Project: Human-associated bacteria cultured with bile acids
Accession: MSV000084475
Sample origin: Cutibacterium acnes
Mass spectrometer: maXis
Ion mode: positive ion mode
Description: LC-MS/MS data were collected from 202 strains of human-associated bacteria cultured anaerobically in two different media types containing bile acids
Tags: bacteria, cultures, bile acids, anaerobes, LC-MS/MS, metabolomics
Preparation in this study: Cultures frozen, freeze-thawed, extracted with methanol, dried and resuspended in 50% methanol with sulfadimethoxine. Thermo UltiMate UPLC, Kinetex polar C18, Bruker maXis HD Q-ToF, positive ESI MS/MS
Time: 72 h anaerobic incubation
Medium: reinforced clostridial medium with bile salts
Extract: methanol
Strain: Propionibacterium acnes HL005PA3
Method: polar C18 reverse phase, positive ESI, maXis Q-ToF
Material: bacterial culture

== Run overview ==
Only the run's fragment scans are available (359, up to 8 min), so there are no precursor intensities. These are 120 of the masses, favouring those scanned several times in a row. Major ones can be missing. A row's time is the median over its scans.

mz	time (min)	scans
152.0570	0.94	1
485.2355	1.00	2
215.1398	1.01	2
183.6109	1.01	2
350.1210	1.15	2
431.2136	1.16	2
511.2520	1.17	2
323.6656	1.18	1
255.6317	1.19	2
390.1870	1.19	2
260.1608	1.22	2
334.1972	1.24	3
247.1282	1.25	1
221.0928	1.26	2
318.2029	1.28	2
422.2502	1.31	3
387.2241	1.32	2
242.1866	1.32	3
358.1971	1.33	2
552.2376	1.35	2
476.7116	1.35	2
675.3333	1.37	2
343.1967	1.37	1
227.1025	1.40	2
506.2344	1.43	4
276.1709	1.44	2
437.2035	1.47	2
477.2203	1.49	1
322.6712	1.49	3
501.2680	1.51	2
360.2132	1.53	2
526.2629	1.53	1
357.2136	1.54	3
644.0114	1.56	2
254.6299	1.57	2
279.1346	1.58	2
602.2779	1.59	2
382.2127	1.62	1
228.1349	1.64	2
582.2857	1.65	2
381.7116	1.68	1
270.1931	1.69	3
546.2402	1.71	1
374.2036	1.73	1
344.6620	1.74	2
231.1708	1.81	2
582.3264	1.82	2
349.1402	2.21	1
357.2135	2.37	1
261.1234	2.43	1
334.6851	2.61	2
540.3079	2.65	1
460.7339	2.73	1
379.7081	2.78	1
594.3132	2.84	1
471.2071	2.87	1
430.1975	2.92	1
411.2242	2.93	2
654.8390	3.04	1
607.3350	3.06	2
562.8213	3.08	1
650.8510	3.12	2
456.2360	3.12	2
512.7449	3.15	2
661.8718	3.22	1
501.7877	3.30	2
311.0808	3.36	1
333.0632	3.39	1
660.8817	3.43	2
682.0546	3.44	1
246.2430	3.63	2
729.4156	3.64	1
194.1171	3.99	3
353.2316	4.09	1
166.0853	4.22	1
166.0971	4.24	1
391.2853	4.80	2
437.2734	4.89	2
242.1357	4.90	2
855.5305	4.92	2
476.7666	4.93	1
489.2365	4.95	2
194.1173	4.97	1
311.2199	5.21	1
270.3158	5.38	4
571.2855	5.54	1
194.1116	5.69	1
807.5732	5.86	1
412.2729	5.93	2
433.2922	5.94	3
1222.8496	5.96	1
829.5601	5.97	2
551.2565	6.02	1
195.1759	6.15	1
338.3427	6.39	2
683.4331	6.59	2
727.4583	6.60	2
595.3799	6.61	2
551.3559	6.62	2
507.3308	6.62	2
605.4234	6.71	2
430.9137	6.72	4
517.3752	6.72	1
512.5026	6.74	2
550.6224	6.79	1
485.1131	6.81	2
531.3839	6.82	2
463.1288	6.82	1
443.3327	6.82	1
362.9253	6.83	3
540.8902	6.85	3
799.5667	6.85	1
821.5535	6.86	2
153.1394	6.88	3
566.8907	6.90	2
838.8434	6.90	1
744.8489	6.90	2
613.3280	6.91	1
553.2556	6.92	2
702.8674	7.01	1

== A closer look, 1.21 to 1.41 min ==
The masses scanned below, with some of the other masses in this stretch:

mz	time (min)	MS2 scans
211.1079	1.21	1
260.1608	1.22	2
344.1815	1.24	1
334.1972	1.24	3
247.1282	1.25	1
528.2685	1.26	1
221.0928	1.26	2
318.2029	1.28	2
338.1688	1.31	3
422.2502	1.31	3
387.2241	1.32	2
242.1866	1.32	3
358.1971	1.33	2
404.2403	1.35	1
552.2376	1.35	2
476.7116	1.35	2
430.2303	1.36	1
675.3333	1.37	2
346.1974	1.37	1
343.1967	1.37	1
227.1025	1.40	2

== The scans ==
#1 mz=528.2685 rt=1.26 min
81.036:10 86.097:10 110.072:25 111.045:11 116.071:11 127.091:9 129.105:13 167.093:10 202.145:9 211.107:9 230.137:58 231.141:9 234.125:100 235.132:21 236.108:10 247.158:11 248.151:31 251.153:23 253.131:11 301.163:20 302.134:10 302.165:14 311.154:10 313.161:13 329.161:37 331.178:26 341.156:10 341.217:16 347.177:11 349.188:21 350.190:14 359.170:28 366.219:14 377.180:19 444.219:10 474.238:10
Ion C23H38N5O9+, likely [M+H]+ of C23H37N5O9; structure open.
Possible structures for C23H37N5O9 [M+H]+ (probability): CC(C)CC(NCC(=O)C(O)C(O)C(O)CO)C(=O)NC(Cc1cnc[nH]1)C(=O)N1CCCC1C(=O)O (in silico), p=17%; CCC(C)C(NCC(=O)C(O)C(O)C(O)CO)C(=O)NC(Cc1cnc[nH]1)C(=O)N1CCCC1C(=O)O (in silico), p=3%; not listed, p=80%
Annotated peaks: 86.097 = C5H12N+; 111.045 = C6H7O2+; 116.071 = C5H10NO2+; 167.093 = C7H11N4O+; 211.107 = C10H15N2O3+; 234.125 = C14H18O3+•; 235.132 = C14H19O3+; 236.108 = C16H14NO+; 251.153 = C17H19N2+; 302.134 = C12H20N3O6+; 302.165 = C20H20N3+; 311.154 = C10H23N4O7+; 313.161 = C11H25N2O8+; 329.161 = C16H25O7+ (C7H13N5O2 lost); 331.178 = C17H23N4O3+ (C6H15NO6 lost); 341.156 = C12H25N2O9+ (C11H13N3 lost); 347.177 = C10H27N4O9+ (C13H11N lost); 359.170 = C17H27O8+ (C6H11N5O lost); 366.219 = C22H28N3O2+

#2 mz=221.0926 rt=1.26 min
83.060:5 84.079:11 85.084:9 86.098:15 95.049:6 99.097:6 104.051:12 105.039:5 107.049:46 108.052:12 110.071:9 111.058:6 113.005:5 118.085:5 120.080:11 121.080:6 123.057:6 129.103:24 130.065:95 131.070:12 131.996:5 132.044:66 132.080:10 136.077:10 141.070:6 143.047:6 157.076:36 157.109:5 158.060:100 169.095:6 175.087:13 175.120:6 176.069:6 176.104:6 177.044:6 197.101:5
Tentatively Oxindolylalanine, NC(CC1C(=O)Nc2ccccc21)C(=O)O (C11H12N2O3, [M+H]+).
Possible structures for C11H12N2O3 [M+H]+ (probability): Oxindolylalanine, NC(CC1C(=O)Nc2ccccc21)C(=O)O, p=53%; not listed, p=47%
Annotated peaks: 83.060 = C4H7N2+ (C7H6O3 lost); 95.049 = C6H7O+ (C5H6N2O2 lost); 107.049 = C7H7O+ (C4H6N2O2 lost); 120.080 = C8H10N+ (C3H3NO3 lost); 130.065 = C9H8N+ (C2H5NO3 lost); 132.044 = C8H6NO+ (C3H7NO2 lost); 157.076 = C10H9N2+ (CH2O2 + H2O lost); 158.060 = C10H8NO+ (CH5NO2 lost); 175.087 = C10H11N2O+ (CH2O2 lost)

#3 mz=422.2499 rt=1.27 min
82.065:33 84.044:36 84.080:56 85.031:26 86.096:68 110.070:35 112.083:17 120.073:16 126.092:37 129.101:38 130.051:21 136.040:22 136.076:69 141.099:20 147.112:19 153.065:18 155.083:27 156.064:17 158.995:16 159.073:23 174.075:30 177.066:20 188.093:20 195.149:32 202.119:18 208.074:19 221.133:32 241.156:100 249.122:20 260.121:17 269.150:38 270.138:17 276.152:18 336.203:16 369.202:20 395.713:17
Ion C18H36N3O8+, likely [M+H]+ of C18H35N3O8; structure open. Likely class: Carboxylic acids and derivatives. A better scan would help confirm this.
Annotated peaks: 82.065 = C5H8N+; 84.044 = C4H6NO+; 84.080 = C5H10N+; 86.096 = C5H12N+; 110.070 = C5H8N3+; 126.092 = C7H12NO+; 129.101 = C6H13N2O+; 136.040 = C7H6NO2+; 136.076 = C8H10NO+; 147.112 = C6H15N2O2+; 153.065 = C7H9N2O2+; 177.066 = C9H9N2O2+; 188.093 = C11H12N2O+•; 195.149 = C11H19N2O+; 202.119 = C8H16N3O3+; 208.074 = C11H12O4+•; 221.133 = C17H17+; 241.156 = C12H21N2O3+ (C6H15NO5 lost); 336.203 = C15H30NO7+ (C3H6N2O lost); 369.202 = C18H29N2O6+ (2 H2O + NH3 lost)

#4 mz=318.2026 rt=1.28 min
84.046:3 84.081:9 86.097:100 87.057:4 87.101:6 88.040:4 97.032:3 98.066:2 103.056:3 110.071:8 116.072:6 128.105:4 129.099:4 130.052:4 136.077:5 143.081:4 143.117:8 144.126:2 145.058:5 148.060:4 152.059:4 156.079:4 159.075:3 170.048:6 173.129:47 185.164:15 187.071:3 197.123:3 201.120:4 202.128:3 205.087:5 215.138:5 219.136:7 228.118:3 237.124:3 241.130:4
Ion C14H28N3O5+, likely [M+H]+ of C14H27N3O5; structure open.
Possible structures for C14H27N3O5 [M+H]+ (probability): Val-Leu-Ser, CC(C)CC(NC(=O)C(N)C(C)C)C(=O)NC(CO)C(=O)O, p=7%; Leu-Ser-Val, CC(C)CC(N)C(=O)NC(CO)C(=O)NC(C(=O)O)C(C)C, p=4%; Ser-Leu-Val, CC(C)CC(NC(=O)C(N)CO)C(=O)NC(C(=O)O)C(C)C, p=4%; Val-Ile-Ser, CCC(C)C(NC(=O)C(N)C(C)C)C(=O)NC(CO)C(=O)O, p=3%; not listed, p=82%
Annotated peaks: 84.081 = C5H10N+; 86.097 = C5H12N+; 110.071 = C5H8N3+; 136.077 = C8H10NO+; 148.060 = C5H10NO4+ (C9H18N2O lost); 173.129 = C8H17N2O2+ (C6H11NO3 lost); 185.164 = C10H21N2O+ (C4H7NO4 lost); 215.138 = C10H19N2O3+ (C4H9NO2 lost)

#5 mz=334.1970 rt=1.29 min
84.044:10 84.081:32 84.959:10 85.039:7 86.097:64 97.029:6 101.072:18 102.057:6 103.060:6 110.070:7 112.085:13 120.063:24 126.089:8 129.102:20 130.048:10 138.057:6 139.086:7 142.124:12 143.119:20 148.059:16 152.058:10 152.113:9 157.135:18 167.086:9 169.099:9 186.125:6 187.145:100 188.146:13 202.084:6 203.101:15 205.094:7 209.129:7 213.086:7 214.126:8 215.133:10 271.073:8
Ion C14H28N3O6+, likely [M+H]+ of C14H27N3O6; structure open. A better scan would help confirm this.
Annotated peaks: 84.044 = C4H6NO+; 84.081 = C5H10N+; 85.039 = C3H5N2O+; 86.097 = C5H12N+; 97.029 = C5H5O2+; 129.102 = C6H13N2O+; 139.086 = C7H11N2O+ (C7H17NO5 lost); 152.058 = C7H8N2O2+•; 167.086 = C13H11+; 187.145 = C9H19N2O2+ (C5H9NO4 lost); 209.129 = C11H17N2O2+

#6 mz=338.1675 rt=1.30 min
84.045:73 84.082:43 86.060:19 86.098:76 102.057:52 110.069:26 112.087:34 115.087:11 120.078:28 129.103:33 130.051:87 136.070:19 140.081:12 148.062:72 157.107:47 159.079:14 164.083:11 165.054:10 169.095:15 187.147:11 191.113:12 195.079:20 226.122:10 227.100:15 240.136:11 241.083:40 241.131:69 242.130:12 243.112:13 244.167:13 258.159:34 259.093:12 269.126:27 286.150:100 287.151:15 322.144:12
Fragments with one fitting formula: 140.081 C6H10N3O+, 130.051 C5H8NO3+, 129.103 C6H13N2O+, 115.087 C5H11N2O+, 112.087 C5H10N3+, 86.060 C4H8NO+. No confident formula. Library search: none.

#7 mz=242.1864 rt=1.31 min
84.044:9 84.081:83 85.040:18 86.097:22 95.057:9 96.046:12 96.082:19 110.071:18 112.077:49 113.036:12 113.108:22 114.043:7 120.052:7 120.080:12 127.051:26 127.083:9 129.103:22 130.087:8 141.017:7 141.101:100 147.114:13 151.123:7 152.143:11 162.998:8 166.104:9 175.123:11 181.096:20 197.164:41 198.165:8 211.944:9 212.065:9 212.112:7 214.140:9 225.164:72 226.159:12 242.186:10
Ion formula probably C12H24N3O2+. Likely class: Carboxylic acids and derivatives.
Annotated peaks: 84.044 = C4H6NO+ (C8H18N2O lost); 84.081 = C5H10N+ (C7H14N2O2 lost); 85.040 = C3H5N2O+ (C9H19NO lost); 86.097 = C5H12N+ (C7H12N2O2 lost); 110.071 = C5H8N3+ (C7H16O2 lost); 112.077 = C6H10NO+ (C6H14N2O lost); 113.108 = C6H13N2+ (C6H11NO2 lost); 120.080 = C8H10N+; 127.051 = C5H7N2O2+ (C7H17N lost); 129.103 = C6H13N2O+ (C6H11NO lost); 130.087 = C6H12NO2+ (C6H12N2 lost); 141.101 = C7H13N2O+ (C5H11NO lost); 151.123 = C9H15N2+ (C3H9NO2 lost); 152.143 = C10H18N+ (C2H6N2O2 lost); 175.123 = C11H15N2+; 197.164 = C11H21N2O+ (CH3NO lost); 242.186 = precursor

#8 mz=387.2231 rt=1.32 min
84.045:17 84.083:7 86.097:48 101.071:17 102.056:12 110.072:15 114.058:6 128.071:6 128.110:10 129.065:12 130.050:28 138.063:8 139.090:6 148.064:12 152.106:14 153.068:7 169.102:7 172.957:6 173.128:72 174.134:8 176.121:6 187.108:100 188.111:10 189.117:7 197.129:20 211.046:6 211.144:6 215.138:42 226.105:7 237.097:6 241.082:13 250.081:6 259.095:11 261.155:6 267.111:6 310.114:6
Ion formula probably C17H31N4O6+.
Annotated peaks: 84.045 = C4H6NO+; 86.097 = C5H12N+; 101.071 = C4H9N2O+; 110.072 = C5H8N3+; 128.071 = C6H10NO2+; 129.065 = C5H9N2O2+; 130.050 = C5H8NO3+; 148.064 = C8H8N2O+•; 152.106 = C7H12N4+•; 173.128 = C8H17N2O2+; 187.108 = C8H15N2O3+; 197.129 = C10H17N2O2+ (C7H14N2O4 lost); 211.046 = C7H7N4O4+; 211.144 = C11H19N2O2+ (C6H12N2O4 lost); 215.138 = C10H19N2O3+ (C7H12N2O3 lost); 241.082 = C10H13N2O5+ (C7H18N2O lost); 261.155 = C10H21N4O4+ (C7H10O2 lost)

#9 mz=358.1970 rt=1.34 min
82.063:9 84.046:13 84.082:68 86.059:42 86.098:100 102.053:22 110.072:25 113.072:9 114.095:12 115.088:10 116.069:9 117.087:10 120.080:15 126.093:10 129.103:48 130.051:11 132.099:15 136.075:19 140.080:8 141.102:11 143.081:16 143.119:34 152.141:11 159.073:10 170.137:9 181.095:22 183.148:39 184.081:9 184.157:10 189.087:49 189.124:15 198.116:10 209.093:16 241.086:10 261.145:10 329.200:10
Ion formula probably C16H28N3O6+. A better scan would help confirm this.
Annotated peaks: 86.059 = C4H8NO+; 120.080 = C8H10N+; 129.103 = C6H13N2O+; 130.051 = C5H8NO3+; 136.075 = C8H10NO+; 141.102 = C7H13N2O+; 143.081 = C6H11N2O2+; 143.119 = C7H15N2O+; 184.081 = C5H14NO6+ (C11H14N2 lost); 189.087 = C7H13N2O4+ (C9H15NO2 lost); 189.124 = C8H17N2O3+ (C8H11NO3 lost); 198.116 = C13H14N2+•; 209.093 = C10H13N2O3+ (C6H15NO3 lost); 261.145 = C11H21N2O5+ (C5H7NO lost)

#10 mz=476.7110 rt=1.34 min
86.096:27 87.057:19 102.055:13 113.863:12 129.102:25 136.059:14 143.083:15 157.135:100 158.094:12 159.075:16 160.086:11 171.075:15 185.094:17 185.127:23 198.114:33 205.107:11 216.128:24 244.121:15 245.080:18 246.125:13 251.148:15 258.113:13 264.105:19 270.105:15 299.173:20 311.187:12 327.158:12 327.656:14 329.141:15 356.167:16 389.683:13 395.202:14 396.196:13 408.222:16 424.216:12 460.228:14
Fragments with one fitting formula: 160.086 C9H10N3+, 102.055 C4H8NO2+, 86.096 C5H12N+. No confident formula. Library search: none.

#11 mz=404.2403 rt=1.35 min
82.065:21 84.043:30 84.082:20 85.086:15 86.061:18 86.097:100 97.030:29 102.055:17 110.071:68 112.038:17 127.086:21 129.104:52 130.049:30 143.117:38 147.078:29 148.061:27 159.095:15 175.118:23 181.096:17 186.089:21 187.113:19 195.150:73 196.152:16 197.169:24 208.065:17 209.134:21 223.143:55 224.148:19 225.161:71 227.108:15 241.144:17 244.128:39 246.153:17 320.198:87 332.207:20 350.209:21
Ion C18H34N3O7+, likely [M+H]+ of C18H33N3O7; structure open. Likely class: Carboxylic acids and derivatives. A better scan would help confirm this.
Annotated peaks: 82.065 = C5H8N+; 86.061 = C4H8NO+; 86.097 = C5H12N+; 102.055 = C4H8NO2+; 110.071 = C5H8N3+; 127.086 = C6H11N2O+; 143.117 = C7H15N2O+; 181.096 = C9H13N2O2+; 195.150 = C11H19N2O+; 225.161 = C12H21N2O2+ (C6H13NO5 lost); 241.144 = C13H21O4+ (C5H13N3O3 lost); 244.128 = C10H18N3O4+ (C8H16O3 lost); 320.198 = C17H26N3O3+; 332.207 = C16H30NO6+ (C2H4N2O lost); 350.209 = C18H28N3O4+ (3 H2O lost)

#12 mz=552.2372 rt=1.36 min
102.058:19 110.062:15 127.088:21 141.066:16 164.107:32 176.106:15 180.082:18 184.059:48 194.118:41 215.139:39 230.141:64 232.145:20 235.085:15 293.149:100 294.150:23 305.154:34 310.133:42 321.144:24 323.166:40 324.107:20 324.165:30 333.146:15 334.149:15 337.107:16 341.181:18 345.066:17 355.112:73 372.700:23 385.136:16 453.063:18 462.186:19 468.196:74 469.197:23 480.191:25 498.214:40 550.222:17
Ion formula probably C22H38N3O13+. A better scan would help confirm this.
Annotated peaks: 141.066 = C6H9N2O2+; 164.107 = C10H14NO+; 176.106 = C11H14NO+; 180.082 = C13H10N+; 194.118 = C11H16NO2+; 215.139 = C10H19N2O3+; 230.141 = C14H18N2O+•; 235.085 = C12H13NO4+•; 293.149 = C15H21N2O4+; 323.166 = C21H23O3+; 324.165 = C13H26NO8+; 334.149 = C14H24NO8+; 337.107 = C8H21N2O12+; 341.181 = C14H29O9+; 345.066 = C10H17O13+; 385.136 = C14H25O12+ (C8H13N3O lost); 462.186 = C22H28N3O8+; 468.196 = C21H30N3O9+

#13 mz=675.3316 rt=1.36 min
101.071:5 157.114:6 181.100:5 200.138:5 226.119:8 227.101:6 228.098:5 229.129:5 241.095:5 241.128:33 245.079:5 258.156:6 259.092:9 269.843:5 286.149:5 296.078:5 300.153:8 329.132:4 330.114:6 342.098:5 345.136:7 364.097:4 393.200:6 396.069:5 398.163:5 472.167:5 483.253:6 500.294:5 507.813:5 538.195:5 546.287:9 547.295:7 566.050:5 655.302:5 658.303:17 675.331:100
Ion C27H47N8O12+, likely [M+H]+ of C27H46N8O12; structure open. A better scan would help confirm this.
Possible structures for C27H46N8O12 [M+H]+ (probability): CC(C)CC(NC(=O)C(CCC(=O)O)NC(=O)C(N)CCCN=C(N)N)C(=O)NC(CCC(=O)O)C(=O)NC(CCC(=O)O)C(=O)O, p=12%; CCC(C)C(NC(=O)C(CCC(=O)O)NC(=O)C(N)CCCNC(=N)N)C(=O)NC(CCC(=O)O)C(=O)NC(CCC(=O)O)C(=O)O (in silico), p=3%; not listed, p=85%
Annotated peaks: 101.071 = C4H9N2O+; 181.100 = C14H13+; 226.119 = C10H16N3O3+; 228.098 = C9H14N3O4+; 229.129 = C9H17N4O3+; 241.095 = C10H9N8+; 258.156 = C10H20N5O3+; 396.069 = C17H16O11+•; 398.163 = C11H24N7O9+; 472.167 = C18H26N5O10+; 538.195 = C17H30N8O12+•; 546.287 = C22H40N7O9+ (C5H7NO3 lost); 658.303 = C27H44N7O12+ (NH3 lost); 675.331 = precursor

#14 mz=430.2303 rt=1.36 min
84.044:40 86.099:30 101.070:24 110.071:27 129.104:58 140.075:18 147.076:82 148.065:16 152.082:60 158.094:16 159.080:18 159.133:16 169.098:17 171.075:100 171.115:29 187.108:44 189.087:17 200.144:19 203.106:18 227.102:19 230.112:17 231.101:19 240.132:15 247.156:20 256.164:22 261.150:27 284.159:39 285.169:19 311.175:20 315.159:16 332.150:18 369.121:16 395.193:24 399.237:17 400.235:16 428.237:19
Ion C18H32N5O7+, likely [M+H]+ of C18H31N5O7; structure open. A better scan would help confirm this.
Annotated peaks: 84.044 = C4H6NO+; 101.070 = C4H9N2O+; 110.071 = C5H8N3+; 147.076 = C5H11N2O3+; 152.082 = C7H10N3O+; 159.080 = C11H11O+; 171.075 = C5H9N5O2+•; 187.108 = C8H15N2O3+; 189.087 = C7H13N2O4+; 200.144 = C14H18N+; 203.106 = C13H15O2+; 227.102 = C10H15N2O4+; 231.101 = C14H15O3+; 247.156 = C13H19N4O+ (C5H13NO6 lost); 256.164 = C12H22N3O3+ (C6H10N2O4 lost); 311.175 = C17H21N5O+•; 315.159 = C17H21N3O3+•; 395.193 = C18H27N4O6+ (H2O + NH3 lost)

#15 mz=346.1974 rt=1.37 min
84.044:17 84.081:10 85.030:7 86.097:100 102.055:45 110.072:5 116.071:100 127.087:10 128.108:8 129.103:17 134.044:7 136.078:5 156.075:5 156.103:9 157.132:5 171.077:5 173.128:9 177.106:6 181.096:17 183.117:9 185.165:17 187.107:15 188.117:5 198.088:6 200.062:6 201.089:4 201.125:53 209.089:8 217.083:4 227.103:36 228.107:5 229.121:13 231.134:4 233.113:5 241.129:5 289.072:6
Ion C15H28N3O6+, likely [M+H]+ of C15H27N3O6; structure open.
Annotated peaks: 84.044 = C4H6NO+; 84.081 = C5H10N+; 86.097 = C5H12N+; 102.055 = C4H8NO2+; 110.072 = C5H8N3+; 116.071 = C5H10NO2+; 127.087 = C6H11N2O+; 128.108 = C7H14NO+; 129.103 = C6H13N2O+; 134.044 = C4H8NO4+; 171.077 = C7H11N2O3+ (C8H17NO3 lost); 173.128 = C8H17N2O2+ (C7H11NO4 lost); 181.096 = C9H13N2O2+ (C6H15NO4 lost); 183.117 = C14H15+; 185.165 = C10H21N2O+ (C5H7NO5 lost); 187.107 = C8H15N2O3+ (C7H13NO3 lost); 227.103 = C10H15N2O4+ (C5H13NO2 lost); 229.121 = C13H15N3O+•; 231.134 = C10H19N2O4+ (C5H9NO2 lost); 233.113 = C9H17N2O5+ (C6H11NO lost)

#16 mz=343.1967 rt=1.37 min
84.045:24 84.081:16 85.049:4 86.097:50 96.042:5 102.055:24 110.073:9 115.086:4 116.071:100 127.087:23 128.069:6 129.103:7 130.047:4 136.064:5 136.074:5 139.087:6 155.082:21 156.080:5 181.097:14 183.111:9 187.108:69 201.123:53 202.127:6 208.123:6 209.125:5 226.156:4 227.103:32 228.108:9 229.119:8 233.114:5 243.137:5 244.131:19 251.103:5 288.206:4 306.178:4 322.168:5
Ion C15H27N4O5+, likely [M+H]+ of C15H26N4O5; structure open.
Annotated peaks: 84.045 = C4H6NO+; 84.081 = C5H10N+; 86.097 = C5H12N+; 102.055 = C4H8NO2+; 115.086 = C5H11N2O+; 116.071 = C5H10NO2+; 127.087 = C6H11N2O+; 139.087 = C7H11N2O+; 155.082 = C7H11N2O2+ (C8H16N2O3 lost); 181.097 = C9H13N2O2+ (C6H14N2O3 lost); 187.108 = C8H15N2O3+ (C7H12N2O2 lost); 201.123 = C9H17N2O3+ (C6H10N2O2 lost); 209.125 = C6H17N4O4+ (C9H10O lost); 227.103 = C10H15N2O4+ (C5H12N2O lost); 229.119 = C10H17N2O4+ (C5H10N2O lost); 233.114 = C9H17N2O5+ (C6H10N2 lost); 251.103 = C12H15N2O4+

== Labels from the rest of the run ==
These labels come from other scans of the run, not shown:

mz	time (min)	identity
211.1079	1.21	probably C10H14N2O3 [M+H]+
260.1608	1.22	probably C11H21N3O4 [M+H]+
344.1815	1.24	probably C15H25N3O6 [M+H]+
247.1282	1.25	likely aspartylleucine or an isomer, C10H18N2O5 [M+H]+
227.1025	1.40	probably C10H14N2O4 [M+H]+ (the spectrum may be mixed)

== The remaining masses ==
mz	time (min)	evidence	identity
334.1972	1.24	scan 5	probably C14H27N3O6 [M+H]+
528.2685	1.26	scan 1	probably C23H37N5O9 [M+H]+
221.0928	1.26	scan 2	tentatively Oxindolylalanine, C11H12N2O3 [M+H]+
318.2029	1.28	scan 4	probably C14H27N3O5 [M+H]+
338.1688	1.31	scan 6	not assigned
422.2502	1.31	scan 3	probably C18H35N3O8 [M+H]+
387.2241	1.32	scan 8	tentatively C17H31N4O6+
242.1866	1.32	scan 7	tentatively C12H24N3O2+
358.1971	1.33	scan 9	tentatively C16H28N3O6+
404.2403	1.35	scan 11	probably C18H33N3O7 [M+H]+
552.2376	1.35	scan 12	tentatively C22H38N3O13+
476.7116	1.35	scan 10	not assigned
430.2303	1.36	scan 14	probably C18H31N5O7 [M+H]+
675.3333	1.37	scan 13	probably C27H46N8O12 [M+H]+
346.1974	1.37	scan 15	probably C15H27N3O6 [M+H]+
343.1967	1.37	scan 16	probably C15H26N4O5 [M+H]+